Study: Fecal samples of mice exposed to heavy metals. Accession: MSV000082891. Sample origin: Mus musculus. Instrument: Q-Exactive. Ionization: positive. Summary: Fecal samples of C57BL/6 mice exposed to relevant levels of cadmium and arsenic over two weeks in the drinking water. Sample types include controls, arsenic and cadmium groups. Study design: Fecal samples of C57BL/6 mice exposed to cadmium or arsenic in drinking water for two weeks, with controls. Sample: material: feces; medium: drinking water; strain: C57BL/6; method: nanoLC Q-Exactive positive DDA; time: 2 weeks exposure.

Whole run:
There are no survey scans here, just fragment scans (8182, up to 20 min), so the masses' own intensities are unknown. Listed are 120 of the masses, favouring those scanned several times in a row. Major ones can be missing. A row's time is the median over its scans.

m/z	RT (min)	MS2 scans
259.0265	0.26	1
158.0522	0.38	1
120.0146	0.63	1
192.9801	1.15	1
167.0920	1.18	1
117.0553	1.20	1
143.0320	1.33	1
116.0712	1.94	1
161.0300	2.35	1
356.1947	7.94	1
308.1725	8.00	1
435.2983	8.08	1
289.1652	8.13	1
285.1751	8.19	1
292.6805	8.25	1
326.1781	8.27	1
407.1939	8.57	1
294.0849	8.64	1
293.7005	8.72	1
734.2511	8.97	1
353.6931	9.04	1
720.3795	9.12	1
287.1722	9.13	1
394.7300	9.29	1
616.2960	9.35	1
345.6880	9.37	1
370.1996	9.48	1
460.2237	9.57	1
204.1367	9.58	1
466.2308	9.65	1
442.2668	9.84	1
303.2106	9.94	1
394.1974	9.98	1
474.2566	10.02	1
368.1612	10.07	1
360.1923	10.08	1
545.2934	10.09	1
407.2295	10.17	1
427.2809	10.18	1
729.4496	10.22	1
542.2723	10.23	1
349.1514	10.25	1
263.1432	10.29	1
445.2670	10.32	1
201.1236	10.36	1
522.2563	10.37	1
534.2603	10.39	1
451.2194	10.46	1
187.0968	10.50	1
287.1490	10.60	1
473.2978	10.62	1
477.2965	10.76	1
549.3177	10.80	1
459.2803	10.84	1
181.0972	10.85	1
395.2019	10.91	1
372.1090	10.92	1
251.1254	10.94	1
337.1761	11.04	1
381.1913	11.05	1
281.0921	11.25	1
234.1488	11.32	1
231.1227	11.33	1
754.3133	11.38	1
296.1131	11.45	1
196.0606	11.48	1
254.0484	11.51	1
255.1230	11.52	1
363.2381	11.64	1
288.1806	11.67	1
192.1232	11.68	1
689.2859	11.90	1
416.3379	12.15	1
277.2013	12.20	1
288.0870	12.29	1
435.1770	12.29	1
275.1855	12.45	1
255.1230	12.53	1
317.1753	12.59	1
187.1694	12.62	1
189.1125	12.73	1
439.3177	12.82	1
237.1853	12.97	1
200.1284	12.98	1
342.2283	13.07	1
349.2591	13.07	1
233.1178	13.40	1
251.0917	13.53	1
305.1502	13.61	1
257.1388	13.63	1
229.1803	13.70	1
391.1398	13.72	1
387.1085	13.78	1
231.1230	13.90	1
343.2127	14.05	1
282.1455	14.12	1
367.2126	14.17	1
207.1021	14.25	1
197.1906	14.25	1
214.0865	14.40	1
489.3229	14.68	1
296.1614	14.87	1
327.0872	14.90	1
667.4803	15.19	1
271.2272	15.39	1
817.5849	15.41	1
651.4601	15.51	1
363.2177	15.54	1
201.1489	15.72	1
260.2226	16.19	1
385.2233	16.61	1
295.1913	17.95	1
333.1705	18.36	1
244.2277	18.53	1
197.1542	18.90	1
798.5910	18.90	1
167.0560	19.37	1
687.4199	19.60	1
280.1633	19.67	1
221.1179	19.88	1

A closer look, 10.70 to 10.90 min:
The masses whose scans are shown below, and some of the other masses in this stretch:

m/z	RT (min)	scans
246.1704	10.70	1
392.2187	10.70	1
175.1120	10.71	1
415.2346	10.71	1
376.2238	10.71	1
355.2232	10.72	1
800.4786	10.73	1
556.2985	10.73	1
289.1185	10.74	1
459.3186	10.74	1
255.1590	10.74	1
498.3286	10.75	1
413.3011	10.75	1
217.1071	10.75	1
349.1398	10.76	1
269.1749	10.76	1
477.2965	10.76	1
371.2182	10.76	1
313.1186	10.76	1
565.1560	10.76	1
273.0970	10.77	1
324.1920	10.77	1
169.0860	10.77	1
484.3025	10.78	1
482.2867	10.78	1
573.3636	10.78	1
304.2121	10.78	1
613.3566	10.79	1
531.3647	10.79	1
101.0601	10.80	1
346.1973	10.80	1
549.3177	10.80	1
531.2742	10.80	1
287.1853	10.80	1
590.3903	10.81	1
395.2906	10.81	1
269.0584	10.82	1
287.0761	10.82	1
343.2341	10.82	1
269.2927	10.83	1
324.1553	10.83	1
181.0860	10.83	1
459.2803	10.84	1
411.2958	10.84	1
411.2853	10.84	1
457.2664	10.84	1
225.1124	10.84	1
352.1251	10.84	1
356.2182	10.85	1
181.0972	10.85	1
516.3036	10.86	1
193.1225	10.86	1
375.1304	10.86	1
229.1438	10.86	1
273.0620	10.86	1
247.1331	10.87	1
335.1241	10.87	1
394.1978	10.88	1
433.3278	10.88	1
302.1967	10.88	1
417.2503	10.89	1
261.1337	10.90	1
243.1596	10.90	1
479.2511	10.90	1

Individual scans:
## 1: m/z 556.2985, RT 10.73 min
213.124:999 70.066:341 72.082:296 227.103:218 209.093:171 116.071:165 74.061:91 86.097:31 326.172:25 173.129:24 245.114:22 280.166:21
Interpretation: Ion formula C25H42N5O9+; adduct and structure open. Estimated probability 0.99.
Annotated peaks: 70.066 C4H8N+; 72.082 C4H10N+; 74.061 C3H8NO+; 116.071 C5H10NO2+; 209.093 C10H13N2O3+

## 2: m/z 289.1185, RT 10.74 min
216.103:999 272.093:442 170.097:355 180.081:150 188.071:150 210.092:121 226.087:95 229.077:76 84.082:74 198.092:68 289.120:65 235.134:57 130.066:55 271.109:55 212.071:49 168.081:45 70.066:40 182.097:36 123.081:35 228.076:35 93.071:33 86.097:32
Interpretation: Likely formula C15H16N2O4 ([M+H]+, ion C15H17N2O4+). Estimated probability 0.98.
Chance of each structure for C15H16N2O4 [M+H]+: O=C(O)CCC1NC(C(=O)O)Cc2c1[nH]c1ccccc21 0.38; other 0.62
Annotated peaks: 84.082 C5H10N+; 130.066 C9H8N+; 168.081 C12H10N+; 170.097 C12H12N+; 180.081 C13H10N+; 188.071 C11H10NO2+; 198.092 C13H12NO+; 210.092 C14H12NO+; 212.071 C13H10NO2+; 216.103 C13H14NO2+; 226.087 C14H12NO2+; 271.109 C15H15N2O3+; 272.093 C15H14NO4+; 289.120 C15H17N2O4+ (precursor)

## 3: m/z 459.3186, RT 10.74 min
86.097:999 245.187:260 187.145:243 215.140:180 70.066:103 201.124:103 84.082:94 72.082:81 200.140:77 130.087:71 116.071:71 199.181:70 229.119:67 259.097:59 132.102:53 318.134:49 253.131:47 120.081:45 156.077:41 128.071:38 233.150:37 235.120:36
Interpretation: Likely formula C22H42N4O6 ([M+H]+, ion C22H43N4O6+). Estimated probability 0.92.
Annotated peaks: 70.066 C4H8N+; 72.082 C4H10N+; 84.082 C5H10N+; 86.097 C5H12N+; 116.071 C5H10NO2+; 120.081 C8H10N+; 130.087 C6H12NO2+; 132.102 C6H14NO2+; 156.077 C6H10N3O2+; 187.145 C9H19N2O2+; 199.181 C11H23N2O+; 200.140 C9H18N3O2+; 201.124 C9H17N2O3+; 215.140 C10H19N2O3+; 229.119 C10H17N2O4+; 245.187 C12H25N2O3+

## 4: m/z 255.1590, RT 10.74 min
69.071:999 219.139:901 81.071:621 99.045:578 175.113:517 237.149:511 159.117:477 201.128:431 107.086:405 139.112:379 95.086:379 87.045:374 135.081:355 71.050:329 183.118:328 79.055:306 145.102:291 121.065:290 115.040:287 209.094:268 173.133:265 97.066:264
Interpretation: Precursor loses H2O to 237.149, 2 H2O to 219.139, 3 H2O to 201.128. Low-mass fragments fit 135.081 C9H11O+, 121.065 C8H9O+, 115.040 C5H7O3+, 107.086 C8H11+, 99.045 C5H7O2+, 97.066 C6H9O+, 95.086 C7H11+, 87.045 C4H7O2+, 81.071 C6H9+, 79.055 C6H7+, 71.050 C4H7O+, 69.071 C5H9+. No confident formula. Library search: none.

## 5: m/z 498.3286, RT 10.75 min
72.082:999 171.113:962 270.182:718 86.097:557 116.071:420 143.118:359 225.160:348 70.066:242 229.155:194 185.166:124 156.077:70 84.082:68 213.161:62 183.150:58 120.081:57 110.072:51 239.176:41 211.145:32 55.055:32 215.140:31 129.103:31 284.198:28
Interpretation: Ion formula C24H44N5O6+; adduct and structure open. Estimated probability 1.00.
Annotated peaks: 70.066 C4H8N+; 72.082 C4H10N+; 84.082 C5H10N+; 86.097 C5H12N+; 110.072 C5H8N3+; 116.071 C5H10NO2+; 120.081 C8H10N+; 143.118 C7H15N2O+; 156.077 C6H10N3O2+; 171.113 C8H15N2O2+; 183.150 C10H19N2O+; 185.166 C10H21N2O+; 213.161 C11H21N2O2+; 225.160 C12H21N2O2+; 229.155 C11H21N2O3+; 239.176 C13H23N2O2+; 270.182 C13H24N3O3+

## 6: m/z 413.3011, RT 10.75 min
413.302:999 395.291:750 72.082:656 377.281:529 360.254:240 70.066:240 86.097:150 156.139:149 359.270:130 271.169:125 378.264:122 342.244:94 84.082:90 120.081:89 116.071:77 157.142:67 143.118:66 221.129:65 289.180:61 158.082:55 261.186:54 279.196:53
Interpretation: Likely formula C22H40N2O5 ([M+H]+, ion C22H41N2O5+). Estimated probability 0.90.
Annotated peaks: 70.066 C4H8N+; 72.082 C4H10N+; 84.082 C5H10N+; 86.097 C5H12N+; 116.071 C5H10NO2+; 120.081 C8H10N+; 143.118 C7H15N2O+; 156.139 C9H18NO+; 158.082 C7H12NO3+; 221.129 C12H17N2O2+; 279.196 C17H27O3+; 342.244 C22H32NO2+; 359.270 C22H35N2O2+; 360.254 C22H34NO3+; 377.281 C22H37N2O3+; 395.291 C22H39N2O4+; 413.302 C22H41N2O5+ (precursor)

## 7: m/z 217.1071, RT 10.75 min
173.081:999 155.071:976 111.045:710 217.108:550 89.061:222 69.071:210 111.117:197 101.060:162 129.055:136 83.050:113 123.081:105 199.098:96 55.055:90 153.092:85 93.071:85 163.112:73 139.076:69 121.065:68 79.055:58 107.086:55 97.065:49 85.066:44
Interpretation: Likely formula C10H16O5 ([M+H]+, ion C10H17O5+). Estimated probability 0.71.
Annotated peaks: 55.055 C4H7+; 69.071 C5H9+; 79.055 C6H7+; 83.050 C5H7O+; 85.066 C5H9O+; 89.061 C4H9O2+; 93.071 C7H9+; 97.065 C6H9O+; 101.060 C5H9O2+; 107.086 C8H11+; 111.045 C6H7O2+; 111.117 C8H15+; 121.065 C8H9O+; 123.081 C8H11O+; 129.055 C6H9O3+; 139.076 C8H11O2+; 153.092 C9H13O2+; 155.071 C8H11O3+; 173.081 C8H13O4+; 199.098 C10H15O4+; 217.108 C10H17O5+ (precursor)

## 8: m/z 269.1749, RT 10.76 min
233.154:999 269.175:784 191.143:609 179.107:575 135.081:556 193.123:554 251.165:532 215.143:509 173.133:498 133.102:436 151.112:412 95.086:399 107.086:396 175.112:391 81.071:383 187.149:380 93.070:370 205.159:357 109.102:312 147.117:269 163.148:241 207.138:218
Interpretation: Ion formula C15H25O4+; adduct and structure open. Estimated probability 1.00.
Annotated peaks: 81.071 C6H9+; 93.070 C7H9+; 95.086 C7H11+; 107.086 C8H11+; 109.102 C8H13+; 133.102 C10H13+; 135.081 C9H11O+; 147.117 C11H15+; 151.112 C10H15O+; 163.148 C12H19+; 173.133 C13H17+; 175.112 C12H15O+; 179.107 C11H15O2+; 187.149 C14H19+; 191.143 C13H19O+; 193.123 C12H17O2+; 205.159 C14H21O+; 207.138 C13H19O2+; 215.143 C15H19O+; 233.154 C15H21O2+; 251.165 C15H23O3+; 269.175 C15H25O4+ (precursor)

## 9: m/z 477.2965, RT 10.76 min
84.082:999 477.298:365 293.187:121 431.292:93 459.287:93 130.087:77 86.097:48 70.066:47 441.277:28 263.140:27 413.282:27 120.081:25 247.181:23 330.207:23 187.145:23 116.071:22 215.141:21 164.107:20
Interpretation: Ion formula C26H41N2O6+; adduct and structure open. Estimated probability 0.99.
Chance of each structure: CCCCCC(O)C=CC1=C(CC=CCCCC(=O)O)C(C)(O)N(CCCCC(N)C(=O)O)C1=O as [M+H-H2O]+ 0.08; CCCCCC(=O)C=CC1=C(CC=CCCCC(=O)O)C(C)N(CCCCC(N)C(=O)O)C1=O as [M+H]+ (in silico) 0.04; other 0.88
Annotated peaks: 70.066 C4H8N+; 84.082 C5H10N+; 86.097 C5H12N+; 130.087 C6H12NO2+; 293.187 C16H25N2O3+; 431.292 C25H39N2O4+; 459.287 C26H39N2O5+; 477.298 C26H41N2O6+ (precursor)

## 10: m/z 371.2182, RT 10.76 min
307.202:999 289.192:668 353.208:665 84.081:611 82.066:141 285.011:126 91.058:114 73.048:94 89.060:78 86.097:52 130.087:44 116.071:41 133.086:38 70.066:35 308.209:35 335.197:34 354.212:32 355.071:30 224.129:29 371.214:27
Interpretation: Ion formula C18H31N2O6+; adduct and structure open. Estimated probability 0.99.
Annotated peaks: 82.066 C5H8N+; 84.081 C5H10N+; 86.097 C5H12N+; 89.060 C4H9O2+; 116.071 C5H10NO2+; 130.087 C6H12NO2+; 289.192 C17H25N2O2+; 307.202 C17H27N2O3+; 353.208 C18H29N2O5+

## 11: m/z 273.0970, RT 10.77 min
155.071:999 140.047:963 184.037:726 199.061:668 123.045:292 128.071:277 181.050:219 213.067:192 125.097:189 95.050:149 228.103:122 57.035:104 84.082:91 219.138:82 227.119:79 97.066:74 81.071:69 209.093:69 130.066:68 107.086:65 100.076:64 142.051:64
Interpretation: Likely formula C12H16O7 ([M+H]+, ion C12H17O7+). Estimated probability 0.94.
Chance of each structure for C12H16O7 [M+H]+: COc1cc(C(=O)O)cc(OC)c1OCC(O)CO (in silico) 0.13; 2,3-dihydroxypropyl 4-hydroxy-3,5-dimethoxybenzoate, COc1cc(C(=O)OCC(O)CO)cc(OC)c1O 0.10; COc1cc(C(=O)OC(CO)CO)cc(OC)c1O 0.10; COc1cc(C(=O)O)cc(OC)c1OC(CO)CO (in silico) 0.03; other 0.64
Annotated peaks: 57.035 C3H5O+; 81.071 C6H9+; 95.050 C6H7O+; 97.066 C6H9O+; 107.086 C8H11+; 123.045 C7H7O2+; 125.097 C8H13O+; 140.047 C7H8O3+•; 155.071 C8H11O3+; 181.050 C9H9O4+; 184.037 C8H8O5+•; 199.061 C9H11O5+

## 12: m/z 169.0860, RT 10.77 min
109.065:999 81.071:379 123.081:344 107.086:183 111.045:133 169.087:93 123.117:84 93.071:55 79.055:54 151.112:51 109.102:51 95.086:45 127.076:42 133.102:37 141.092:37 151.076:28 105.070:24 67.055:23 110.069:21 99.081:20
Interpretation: Ion formula C9H13O3+; adduct and structure open. May be an in-source fragment. Estimated probability 1.00.
Annotated peaks: 79.055 C6H7+; 81.071 C6H9+; 93.071 C7H9+; 95.086 C7H11+; 107.086 C8H11+; 109.065 C7H9O+; 111.045 C6H7O2+; 123.081 C8H11O+; 127.076 C7H11O2+; 169.087 C9H13O3+ (precursor)

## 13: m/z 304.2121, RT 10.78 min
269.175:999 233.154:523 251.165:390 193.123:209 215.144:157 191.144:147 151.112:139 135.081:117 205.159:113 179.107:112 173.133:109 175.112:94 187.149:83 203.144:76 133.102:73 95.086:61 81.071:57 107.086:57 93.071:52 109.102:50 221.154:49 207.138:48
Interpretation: Likely formula C15H26O5 ([M+NH4]+, ion C15H30NO5+). Estimated probability 0.98.
Annotated peaks: 81.071 C6H9+; 93.071 C7H9+; 95.086 C7H11+; 107.086 C8H11+; 109.102 C8H13+; 133.102 C10H13+; 135.081 C9H11O+; 151.112 C10H15O+; 173.133 C13H17+; 175.112 C12H15O+; 187.149 C14H19+; 191.144 C13H19O+; 193.123 C12H17O2+; 203.144 C14H19O+; 205.159 C14H21O+; 207.138 C13H19O2+; 215.144 C15H19O+; 221.154 C14H21O2+; 233.154 C15H21O2+; 251.165 C15H23O3+; 269.175 C15H25O4+

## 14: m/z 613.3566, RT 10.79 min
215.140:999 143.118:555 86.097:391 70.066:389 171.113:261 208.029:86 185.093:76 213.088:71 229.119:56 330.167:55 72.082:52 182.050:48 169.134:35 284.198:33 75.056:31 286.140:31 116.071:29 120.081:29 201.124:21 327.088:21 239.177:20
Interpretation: Ion formula C28H49N6O9+; adduct and structure open. Estimated probability 0.99. Class: Carboxylic acids and derivatives.
Annotated peaks: 70.066 C4H8N+; 72.082 C4H10N+; 86.097 C5H12N+; 143.118 C7H15N2O+; 171.113 C8H15N2O2+; 185.093 C8H13N2O3+; 213.088 C9H13N2O4+; 215.140 C10H19N2O3+; 229.119 C10H17N2O4+; 330.167 C14H24N3O6+

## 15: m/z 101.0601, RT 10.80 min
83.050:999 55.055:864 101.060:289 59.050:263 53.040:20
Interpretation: Ion formula C5H9O2+; adduct and structure open. Estimated probability 1.00. Class: Lactones.
Annotated peaks: 55.055 C4H7+; 59.050 C3H7O+; 83.050 C5H7O+; 101.060 C5H9O2+ (precursor)

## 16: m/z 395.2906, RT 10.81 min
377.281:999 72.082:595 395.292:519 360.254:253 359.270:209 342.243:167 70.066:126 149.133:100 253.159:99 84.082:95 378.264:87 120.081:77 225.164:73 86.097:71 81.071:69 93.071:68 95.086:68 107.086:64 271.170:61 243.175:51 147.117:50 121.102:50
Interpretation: Elutes with scan 6, and together they fit one molecule, C22H40N2O5, as [M+H]+ there and [M+H-H2O]+ here. The ion is then C22H39N2O4+.
Annotated peaks: 70.066 C4H8N+; 72.082 C4H10N+; 81.071 C6H9+; 84.082 C5H10N+; 86.097 C5H12N+; 93.071 C7H9+; 95.086 C7H11+; 107.086 C8H11+; 120.081 C8H10N+; 121.102 C9H13+; 147.117 C11H15+; 149.133 C11H17+; 342.243 C22H32NO2+; 359.270 C22H35N2O2+; 360.254 C22H34NO3+; 377.281 C22H37N2O3+; 395.292 C22H39N2O4+ (precursor)

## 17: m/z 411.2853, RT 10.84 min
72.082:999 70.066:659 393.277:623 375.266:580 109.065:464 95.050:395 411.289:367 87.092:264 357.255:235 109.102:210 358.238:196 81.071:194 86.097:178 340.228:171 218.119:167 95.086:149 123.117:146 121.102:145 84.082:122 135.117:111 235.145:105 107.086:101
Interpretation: Likely formula C22H38N2O5 ([M+H]+, ion C22H39N2O5+). Estimated probability 0.80.
Annotated peaks: 70.066 C4H8N+; 72.082 C4H10N+; 81.071 C6H9+; 84.082 C5H10N+; 86.097 C5H12N+; 87.092 C4H11N2+; 95.050 C6H7O+; 95.086 C7H11+; 107.086 C8H11+; 109.065 C7H9O+; 109.102 C8H13+; 121.102 C9H13+; 123.117 C9H15+; 135.117 C10H15+; 218.119 C13H16NO2+; 235.145 C13H19N2O2+; 340.228 C22H30NO2+; 357.255 C22H33N2O2+; 375.266 C22H35N2O3+; 393.277 C22H37N2O4+; 411.289 C22H39N2O5+ (precursor)

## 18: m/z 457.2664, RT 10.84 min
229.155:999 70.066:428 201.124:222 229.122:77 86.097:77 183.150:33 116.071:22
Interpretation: Ion formula C21H37N4O7+; adduct and structure open. Estimated probability 1.00. Class: Polypeptides.
Annotated peaks: 70.066 C4H8N+; 86.097 C5H12N+; 201.124 C9H17N2O3+; 229.155 C11H21N2O3+

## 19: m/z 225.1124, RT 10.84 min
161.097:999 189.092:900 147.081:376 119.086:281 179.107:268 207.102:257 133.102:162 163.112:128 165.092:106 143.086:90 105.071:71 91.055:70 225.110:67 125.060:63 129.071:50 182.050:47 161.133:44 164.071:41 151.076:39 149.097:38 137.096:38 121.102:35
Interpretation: Ion formula C12H17O4+; adduct and structure open. Estimated probability 1.00.
Annotated peaks: 91.055 C7H7+; 105.071 C8H9+; 119.086 C9H11+; 125.060 C7H9O2+; 129.071 C10H9+; 133.102 C10H13+; 143.086 C11H11+; 147.081 C10H11O+; 161.097 C11H13O+; 163.112 C11H15O+; 165.092 C10H13O2+; 179.107 C11H15O2+; 189.092 C12H13O2+; 207.102 C12H15O3+

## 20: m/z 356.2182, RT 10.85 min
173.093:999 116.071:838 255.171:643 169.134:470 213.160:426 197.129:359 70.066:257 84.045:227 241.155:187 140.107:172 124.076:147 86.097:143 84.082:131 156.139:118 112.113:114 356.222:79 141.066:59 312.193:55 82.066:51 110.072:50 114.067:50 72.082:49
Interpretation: Tentative composition C17H30N3O5+. Estimated probability 0.54.
Annotated peaks: 70.066 C4H8N+; 72.082 C4H10N+; 82.066 C5H8N+; 84.045 C4H6NO+; 84.082 C5H10N+; 86.097 C5H12N+; 110.072 C5H8N3+; 112.113 C7H14N+; 114.067 C4H8N3O+; 116.071 C5H10NO2+; 124.076 C7H10NO+; 140.107 C8H14NO+; 141.066 C6H9N2O2+; 156.139 C9H18NO+; 169.134 C9H17N2O+; 173.093 C7H13N2O3+; 197.129 C10H17N2O2+; 213.160 C11H21N2O2+; 241.155 C12H21N2O3+; 255.171 C13H23N2O3+; 312.193 C15H26N3O4+; 356.222 C17H30N3O5+ (precursor)

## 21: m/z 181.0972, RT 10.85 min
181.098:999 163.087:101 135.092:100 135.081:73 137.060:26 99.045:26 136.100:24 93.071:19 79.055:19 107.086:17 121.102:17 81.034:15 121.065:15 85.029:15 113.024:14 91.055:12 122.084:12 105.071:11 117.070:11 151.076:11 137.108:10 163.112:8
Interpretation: Ion formula C9H13N2O2+; adduct and structure open. Estimated probability 0.99.
Annotated peaks: 79.055 C6H7+; 81.034 C5H5O+; 85.029 C4H5O2+; 91.055 C7H7+; 93.071 C7H9+; 99.045 C5H7O2+; 105.071 C8H9+; 107.086 C8H11+; 121.065 C8H9O+; 122.084 C7H10N2+•; 135.092 C8H11N2+; 136.100 C8H12N2+•; 137.060 C8H9O2+; 137.108 C8H13N2+; 163.087 C9H11N2O+; 181.098 C9H13N2O2+ (precursor)

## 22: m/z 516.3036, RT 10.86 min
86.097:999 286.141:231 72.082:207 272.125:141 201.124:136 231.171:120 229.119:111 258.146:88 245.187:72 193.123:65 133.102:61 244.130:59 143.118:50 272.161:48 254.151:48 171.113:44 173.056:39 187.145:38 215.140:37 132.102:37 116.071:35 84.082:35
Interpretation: Likely formula C23H41N5O8 ([M+H]+, ion C23H42N5O8+). Estimated probability 0.98.
Annotated peaks: 72.082 C4H10N+; 86.097 C5H12N+; 133.102 C10H13+; 143.118 C7H15N2O+; 171.113 C8H15N2O2+; 193.123 C12H17O2+; 201.124 C9H17N2O3+; 229.119 C10H17N2O4+; 231.171 C11H23N2O3+; 244.130 C10H18N3O4+; 245.187 C12H25N2O3+; 254.151 C12H20N3O3+; 258.146 C11H20N3O4+; 272.125 C11H18N3O5+; 272.161 C12H22N3O4+; 286.141 C12H20N3O5+

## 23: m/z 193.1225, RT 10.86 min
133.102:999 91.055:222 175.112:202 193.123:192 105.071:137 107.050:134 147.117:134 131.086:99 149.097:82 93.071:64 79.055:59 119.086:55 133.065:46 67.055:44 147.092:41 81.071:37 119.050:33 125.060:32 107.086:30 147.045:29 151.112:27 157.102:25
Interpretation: Ion formula C12H17O2+; adduct and structure open. Estimated probability 1.00.
Annotated peaks: 67.055 C5H7+; 79.055 C6H7+; 91.055 C7H7+; 93.071 C7H9+; 105.071 C8H9+; 107.050 C7H7O+; 119.086 C9H11+; 131.086 C10H11+; 133.065 C9H9O+; 133.102 C10H13+; 147.117 C11H15+; 149.097 C10H13O+; 175.112 C12H15O+; 193.123 C12H17O2+ (precursor)

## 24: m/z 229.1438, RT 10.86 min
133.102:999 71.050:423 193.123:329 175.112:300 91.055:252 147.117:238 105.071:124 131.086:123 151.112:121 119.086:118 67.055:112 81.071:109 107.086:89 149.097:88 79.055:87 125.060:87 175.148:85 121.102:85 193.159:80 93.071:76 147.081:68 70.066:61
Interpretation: Likely formula C12H20O4 ([M+H]+, ion C12H21O4+). Estimated probability 0.98.
Annotated peaks: 67.055 C5H7+; 71.050 C4H7O+; 79.055 C6H7+; 81.071 C6H9+; 91.055 C7H7+; 93.071 C7H9+; 105.071 C8H9+; 107.086 C8H11+; 119.086 C9H11+; 121.102 C9H13+; 125.060 C7H9O2+; 131.086 C10H11+; 133.102 C10H13+; 147.081 C10H11O+; 147.117 C11H15+; 149.097 C10H13O+; 151.112 C10H15O+; 175.112 C12H15O+; 193.123 C12H17O2+

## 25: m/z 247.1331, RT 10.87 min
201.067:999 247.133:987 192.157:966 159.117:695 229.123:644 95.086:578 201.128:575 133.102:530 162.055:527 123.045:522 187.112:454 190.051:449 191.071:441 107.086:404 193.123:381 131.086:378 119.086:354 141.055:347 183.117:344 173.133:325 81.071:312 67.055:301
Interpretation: Precursor loses H2O to 229.123, CH2O2 to 201.128, C4H8 to 191.071, C2H4O2 to 187.112. Low-mass fragments fit 173.133 C13H17+, 159.117 C12H15+, 133.102 C10H13+, 131.086 C10H11+, 123.045 C7H7O2+, 119.086 C9H11+, 107.086 C8H11+, 95.086 C7H11+, 81.071 C6H9+, 67.055 C5H7+. No confident formula. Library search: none.

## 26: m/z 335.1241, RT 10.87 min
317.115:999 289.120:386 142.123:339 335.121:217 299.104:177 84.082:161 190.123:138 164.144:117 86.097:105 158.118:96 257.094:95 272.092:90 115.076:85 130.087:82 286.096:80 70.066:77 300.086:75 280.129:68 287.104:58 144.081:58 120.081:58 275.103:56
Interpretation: Best formula C16H18N2O6 as [M+H]+; not identified further.
Annotated peaks: 70.066 C4H8N+; 84.082 C5H10N+; 86.097 C5H12N+; 115.076 C6H11O2+; 120.081 C8H10N+; 130.087 C6H12NO2+; 144.081 C10H10N+; 190.123 C12H16NO+; 257.094 C14H13N2O3+; 272.092 C15H14NO4+; 275.103 C14H15N2O4+; 287.104 C15H15N2O4+; 289.120 C15H17N2O4+; 299.104 C16H15N2O4+; 317.115 C16H17N2O5+

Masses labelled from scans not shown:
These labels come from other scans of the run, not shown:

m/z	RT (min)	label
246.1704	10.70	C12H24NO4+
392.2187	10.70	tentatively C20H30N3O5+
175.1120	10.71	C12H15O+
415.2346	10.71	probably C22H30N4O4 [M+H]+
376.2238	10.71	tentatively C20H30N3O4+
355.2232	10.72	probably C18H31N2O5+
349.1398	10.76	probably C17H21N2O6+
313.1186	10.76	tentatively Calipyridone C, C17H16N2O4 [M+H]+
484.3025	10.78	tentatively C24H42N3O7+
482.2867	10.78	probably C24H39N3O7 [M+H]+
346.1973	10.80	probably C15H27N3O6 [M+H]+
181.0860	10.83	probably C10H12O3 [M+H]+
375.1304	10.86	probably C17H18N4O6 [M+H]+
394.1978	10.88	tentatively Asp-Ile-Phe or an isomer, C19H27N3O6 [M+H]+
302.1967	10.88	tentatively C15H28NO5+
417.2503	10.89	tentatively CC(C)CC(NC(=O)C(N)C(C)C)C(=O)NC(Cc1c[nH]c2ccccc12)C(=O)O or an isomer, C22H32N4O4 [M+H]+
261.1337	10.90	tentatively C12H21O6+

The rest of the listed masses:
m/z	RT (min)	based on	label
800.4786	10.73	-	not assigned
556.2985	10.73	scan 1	C25H42N5O9+
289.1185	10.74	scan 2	probably C15H16N2O4 [M+H]+
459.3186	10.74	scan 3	probably C22H42N4O6 [M+H]+
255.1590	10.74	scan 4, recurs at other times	not assigned (perhaps background, or a peak's tail)
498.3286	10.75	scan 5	C24H44N5O6+
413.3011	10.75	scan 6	probably C22H40N2O5 [M+H]+
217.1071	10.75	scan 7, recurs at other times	probably C10H16O5 [M+H]+ (perhaps background, or a peak's tail)
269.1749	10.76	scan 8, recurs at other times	C15H25O4+ (perhaps background, or a peak's tail)
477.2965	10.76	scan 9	C26H41N2O6+
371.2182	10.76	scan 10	C18H31N2O6+
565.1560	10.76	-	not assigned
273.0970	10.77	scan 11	probably C12H16O7 [M+H]+
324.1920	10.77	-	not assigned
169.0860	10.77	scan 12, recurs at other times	C9H13O3+ (perhaps background, or a peak's tail)
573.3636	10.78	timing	probably [2M+H]+ of the molecule that gives 304.2121 (C15H26O5)
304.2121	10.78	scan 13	probably C15H26O5 [M+NH4]+
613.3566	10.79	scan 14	C28H49N6O9+
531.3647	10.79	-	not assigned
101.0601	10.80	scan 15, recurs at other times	C5H9O2+ (perhaps background, or a peak's tail)
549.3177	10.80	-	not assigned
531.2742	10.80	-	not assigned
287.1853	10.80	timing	probably [M+H]+ of the molecule that gives 304.2121 (C15H26O5)
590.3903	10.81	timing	probably [2M+NH4]+ of the molecule that gives 304.2121 (C15H26O5)
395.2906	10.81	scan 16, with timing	probably [M+H-H2O]+ of the molecule that gives 413.3011 (C22H40N2O5)
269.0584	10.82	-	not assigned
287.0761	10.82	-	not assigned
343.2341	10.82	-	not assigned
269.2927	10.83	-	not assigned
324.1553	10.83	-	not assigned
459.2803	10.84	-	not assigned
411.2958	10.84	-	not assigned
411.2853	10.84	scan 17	probably C22H38N2O5 [M+H]+
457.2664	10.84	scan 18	C21H37N4O7+
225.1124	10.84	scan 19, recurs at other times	C12H17O4+ (perhaps background, or a peak's tail)
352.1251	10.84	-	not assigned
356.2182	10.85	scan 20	tentatively C17H30N3O5+
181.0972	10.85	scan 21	C9H13N2O2+
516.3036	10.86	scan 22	probably C23H41N5O8 [M+H]+
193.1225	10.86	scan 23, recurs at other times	C12H17O2+ (perhaps background, or a peak's tail)
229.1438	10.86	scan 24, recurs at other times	probably C12H20O4 [M+H]+ (perhaps background, or a peak's tail)
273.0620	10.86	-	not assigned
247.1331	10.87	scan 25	not assigned
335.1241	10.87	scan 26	probably C16H18N2O6 [M+H]+
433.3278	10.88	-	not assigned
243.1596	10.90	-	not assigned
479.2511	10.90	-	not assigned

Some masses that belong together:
- At 10.75 min, 2 masses probably come from one molecule, C22H40N2O5: 413.3011 [M+H]+ and 395.2906 [M+H-H2O]+.
- At 10.78 min, 4 masses probably come from one molecule, C15H26O5: 304.2121 [M+NH4]+, 287.1853 [M+H]+, 573.3636 [2M+H]+ and 590.3903 [2M+NH4]+.